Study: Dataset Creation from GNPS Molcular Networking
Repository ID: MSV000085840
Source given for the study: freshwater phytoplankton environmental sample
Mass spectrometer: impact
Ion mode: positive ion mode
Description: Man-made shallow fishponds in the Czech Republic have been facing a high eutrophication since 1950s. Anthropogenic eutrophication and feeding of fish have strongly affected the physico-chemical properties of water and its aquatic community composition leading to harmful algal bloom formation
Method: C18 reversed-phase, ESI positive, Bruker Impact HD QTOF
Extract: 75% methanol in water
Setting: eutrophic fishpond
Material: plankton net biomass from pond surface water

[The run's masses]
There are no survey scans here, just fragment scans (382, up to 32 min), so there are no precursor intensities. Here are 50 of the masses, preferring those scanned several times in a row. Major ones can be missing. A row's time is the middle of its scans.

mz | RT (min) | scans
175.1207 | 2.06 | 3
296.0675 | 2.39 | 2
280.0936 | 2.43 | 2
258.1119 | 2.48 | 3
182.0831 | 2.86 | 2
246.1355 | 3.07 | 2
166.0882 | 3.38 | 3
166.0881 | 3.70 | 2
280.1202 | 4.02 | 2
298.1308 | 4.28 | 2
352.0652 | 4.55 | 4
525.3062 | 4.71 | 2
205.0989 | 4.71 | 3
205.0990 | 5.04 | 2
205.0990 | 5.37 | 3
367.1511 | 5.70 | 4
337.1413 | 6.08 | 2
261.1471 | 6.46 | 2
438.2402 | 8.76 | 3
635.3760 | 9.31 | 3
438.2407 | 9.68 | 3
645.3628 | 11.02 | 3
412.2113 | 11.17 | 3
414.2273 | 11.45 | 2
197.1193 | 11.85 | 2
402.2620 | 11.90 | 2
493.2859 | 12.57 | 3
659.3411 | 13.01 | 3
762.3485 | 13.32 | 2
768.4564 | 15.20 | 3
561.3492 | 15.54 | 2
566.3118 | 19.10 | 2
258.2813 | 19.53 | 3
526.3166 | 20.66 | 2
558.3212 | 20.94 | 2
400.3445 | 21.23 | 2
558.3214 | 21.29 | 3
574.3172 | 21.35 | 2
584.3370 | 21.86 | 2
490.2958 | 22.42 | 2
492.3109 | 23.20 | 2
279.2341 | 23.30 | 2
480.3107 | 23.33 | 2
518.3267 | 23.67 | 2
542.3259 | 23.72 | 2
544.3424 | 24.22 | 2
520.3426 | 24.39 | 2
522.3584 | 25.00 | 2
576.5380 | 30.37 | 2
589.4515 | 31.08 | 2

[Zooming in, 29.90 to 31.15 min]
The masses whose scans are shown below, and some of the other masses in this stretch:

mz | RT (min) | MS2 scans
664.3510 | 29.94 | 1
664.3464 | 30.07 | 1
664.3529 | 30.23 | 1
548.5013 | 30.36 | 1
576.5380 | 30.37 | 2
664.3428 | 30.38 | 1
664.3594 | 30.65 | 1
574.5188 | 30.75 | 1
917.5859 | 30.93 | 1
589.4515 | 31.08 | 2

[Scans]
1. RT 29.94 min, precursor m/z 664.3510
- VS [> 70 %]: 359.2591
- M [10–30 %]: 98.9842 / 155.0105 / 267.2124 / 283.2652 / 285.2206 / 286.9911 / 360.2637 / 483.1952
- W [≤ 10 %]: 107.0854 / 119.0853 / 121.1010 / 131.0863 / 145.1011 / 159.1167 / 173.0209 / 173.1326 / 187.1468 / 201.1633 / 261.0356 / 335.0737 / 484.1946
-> Low-mass fragments fit 173.1326 C13H17+, 159.1167 C12H15+, 145.1011 C11H13+, 131.0863 C10H11+, 121.1010 C9H13+, 119.0853 C9H11+, 107.0854 C8H11+.

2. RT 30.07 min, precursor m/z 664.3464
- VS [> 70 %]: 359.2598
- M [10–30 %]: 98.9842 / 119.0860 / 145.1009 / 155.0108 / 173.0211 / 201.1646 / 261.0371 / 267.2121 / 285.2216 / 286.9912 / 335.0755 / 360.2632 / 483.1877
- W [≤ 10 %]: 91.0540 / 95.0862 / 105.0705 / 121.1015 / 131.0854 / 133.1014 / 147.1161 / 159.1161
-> Low-mass fragments fit 145.1009 C11H13+, 133.1014 C10H13+, 131.0854 C10H11+, 121.1015 C9H13+, 119.0860 C9H11+, 105.0705 C8H9+, 95.0862 C7H11+, 91.0540 C7H7+.

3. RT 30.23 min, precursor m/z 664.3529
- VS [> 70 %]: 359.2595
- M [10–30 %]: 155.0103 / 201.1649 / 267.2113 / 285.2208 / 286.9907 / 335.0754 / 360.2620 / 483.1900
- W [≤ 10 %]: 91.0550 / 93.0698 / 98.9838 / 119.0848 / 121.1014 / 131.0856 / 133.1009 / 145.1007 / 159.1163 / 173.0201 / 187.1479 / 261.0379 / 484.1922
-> Low-mass fragments fit 159.1163 C12H15+, 145.1007 C11H13+, 133.1009 C10H13+, 131.0856 C10H11+, 121.1014 C9H13+, 93.0698 C7H9+, 91.0550 C7H7+.

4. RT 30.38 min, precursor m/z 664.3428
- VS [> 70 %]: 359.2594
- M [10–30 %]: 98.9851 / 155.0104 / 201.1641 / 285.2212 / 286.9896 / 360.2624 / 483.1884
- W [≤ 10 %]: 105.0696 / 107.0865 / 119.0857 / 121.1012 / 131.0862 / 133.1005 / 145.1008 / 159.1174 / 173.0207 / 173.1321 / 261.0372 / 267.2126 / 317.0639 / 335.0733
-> Low-mass fragments fit 173.1321 C13H17+, 159.1174 C12H15+, 145.1008 C11H13+, 133.1005 C10H13+, 131.0862 C10H11+, 121.1012 C9H13+, 119.0857 C9H11+, 107.0865 C8H11+, 105.0696 C8H9+.

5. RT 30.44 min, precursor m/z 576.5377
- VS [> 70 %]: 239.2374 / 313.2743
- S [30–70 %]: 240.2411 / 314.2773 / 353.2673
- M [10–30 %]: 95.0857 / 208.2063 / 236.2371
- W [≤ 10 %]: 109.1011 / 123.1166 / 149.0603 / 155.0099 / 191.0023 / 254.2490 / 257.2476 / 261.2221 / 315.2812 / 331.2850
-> A weak lead: Cer 37:3;O2, C37H69NO3, [M+H]+.
Peak assignments: m/z 95.0857 C7H11+ | m/z 109.1011 C8H13+ | m/z 123.1166 C9H15+ | m/z 149.0603 C9H9O2+ | m/z 208.2063 C14H26N+ | m/z 236.2371 C16H30N+ | m/z 239.2374 C16H31O+ | m/z 254.2490 C16H32NO+ | m/z 257.2476 C16H33O2+ | m/z 261.2221 C18H29O+ | m/z 313.2743 C19H37O3+

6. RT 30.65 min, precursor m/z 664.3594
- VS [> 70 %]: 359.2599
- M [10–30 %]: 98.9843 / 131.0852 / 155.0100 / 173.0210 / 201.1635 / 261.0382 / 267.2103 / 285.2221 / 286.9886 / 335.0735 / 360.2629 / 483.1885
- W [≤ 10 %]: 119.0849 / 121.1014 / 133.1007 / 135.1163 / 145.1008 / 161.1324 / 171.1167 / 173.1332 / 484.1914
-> Low-mass fragments fit 173.1332 C13H17+, 171.1167 C13H15+, 161.1324 C12H17+, 145.1008 C11H13+, 135.1163 C10H15+, 133.1007 C10H13+, 131.0852 C10H11+, 121.1014 C9H13+, 119.0849 C9H11+.

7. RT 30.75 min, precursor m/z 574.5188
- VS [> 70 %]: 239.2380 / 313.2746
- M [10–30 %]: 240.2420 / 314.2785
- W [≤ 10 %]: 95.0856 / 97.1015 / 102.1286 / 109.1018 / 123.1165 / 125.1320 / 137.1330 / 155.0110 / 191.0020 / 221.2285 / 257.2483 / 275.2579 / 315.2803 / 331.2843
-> Low-mass fragments fit 109.1018 C8H13+, 95.0856 C7H11+.

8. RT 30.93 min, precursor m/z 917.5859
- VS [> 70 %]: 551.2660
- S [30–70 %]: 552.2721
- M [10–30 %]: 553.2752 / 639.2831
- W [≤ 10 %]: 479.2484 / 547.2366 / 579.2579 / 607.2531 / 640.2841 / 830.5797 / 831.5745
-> Ion formula probably C56H77N4O7+.
Peak assignments: m/z 551.2660 C33H35N4O4+ | m/z 552.2721 C30H38N3O7+ | m/z 579.2579 C34H35N4O5+ | m/z 607.2531 C35H35N4O6+ | m/z 639.2831 C36H39N4O7+ | m/z 830.5797 C54H76N3O4+ loss of C2HNO3
Candidates for C56H76N4O7 [M+H]+, with the chance of each: C=Cc1c(C)c2cc3nc(c4c5nc(cc6[nH]c(cc1[nH]2)c(C)c6CC)C(C)=C5C(=O)OC4(OC)C(=O)OC)C(CCC(=O)OCC=C(C)CCCC(C)CCCC(C)CCCC(C)C)C3C: 0.17 | C=Cc1c2[nH]c(c1C)C=C1N=C(C(=C(O)C(=O)OC)C3=NC(=CC4=NC(=C2)C(C)=C4CC)C(C)=C3C(=O)OC)C(CCC(=O)OCC=C(C)CCCC(C)CCCC(C)CCCC(C)C)C1C: 0.06 | something else: 0.77

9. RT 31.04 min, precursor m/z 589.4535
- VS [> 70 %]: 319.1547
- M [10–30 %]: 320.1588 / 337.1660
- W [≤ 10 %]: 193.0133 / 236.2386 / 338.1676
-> Ion C36H61O6+, likely [M+H]+ of C36H60O6; structure open. Class: Benzene and substituted derivatives.
Peak assignments: m/z 193.0133 C9H5O5+ | m/z 319.1547 C18H23O5+ | m/z 337.1660 C18H25O6+
Candidates for C36H60O6 [M+H]+, with the chance of each: trinonyl benzene-1,2,4-tricarboxylate, CCCCCCCCCOC(=O)c1ccc(C(=O)OCCCCCCCCC)c(C(=O)OCCCCCCCCC)c1: 0.22 | tris(7-methyloctyl) benzene-1,2,4-tricarboxylate, CC(C)CCCCCCOC(=O)c1ccc(C(=O)OCCCCCCC(C)C)c(C(=O)OCCCCCCC(C)C)c1: 0.17 | trinonyl benzene-1,2,3-tricarboxylate, CCCCCCCCCOC(=O)c1cccc(C(=O)OCCCCCCCCC)c1C(=O)OCCCCCCCCC: 0.03 | something else: 0.58

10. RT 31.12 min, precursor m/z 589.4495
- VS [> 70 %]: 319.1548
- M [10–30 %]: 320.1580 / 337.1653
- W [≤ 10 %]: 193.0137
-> Ion C36H61O6+, likely [M+H]+ of C36H60O6; structure open. Class: Benzene and substituted derivatives.
Peak assignments: m/z 193.0137 C9H5O5+ | m/z 319.1548 C18H23O5+ | m/z 337.1653 C18H25O6+
Candidates for C36H60O6 [M+H]+, with the chance of each: trinonyl benzene-1,2,4-tricarboxylate, CCCCCCCCCOC(=O)c1ccc(C(=O)OCCCCCCCCC)c(C(=O)OCCCCCCCCC)c1: 0.22 | tris(7-methyloctyl) benzene-1,2,4-tricarboxylate, CC(C)CCCCCCOC(=O)c1ccc(C(=O)OCCCCCCC(C)C)c(C(=O)OCCCCCCC(C)C)c1: 0.17 | trinonyl benzene-1,2,3-tricarboxylate, CCCCCCCCCOC(=O)c1cccc(C(=O)OCCCCCCCCC)c1C(=O)OCCCCCCCCC: 0.03 | something else: 0.58

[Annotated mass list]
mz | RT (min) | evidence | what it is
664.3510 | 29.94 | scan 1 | no label
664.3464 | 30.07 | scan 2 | no label
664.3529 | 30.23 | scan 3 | no label
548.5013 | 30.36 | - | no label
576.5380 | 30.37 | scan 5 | tentatively Cer 37:3;O2, C37H69NO3 [M+H]+
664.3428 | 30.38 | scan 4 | no label
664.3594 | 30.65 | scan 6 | no label
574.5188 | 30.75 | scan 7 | no label
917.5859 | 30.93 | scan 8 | tentatively C56H77N4O7+
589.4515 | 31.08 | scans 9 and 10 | probably C36H60O6 [M+H]+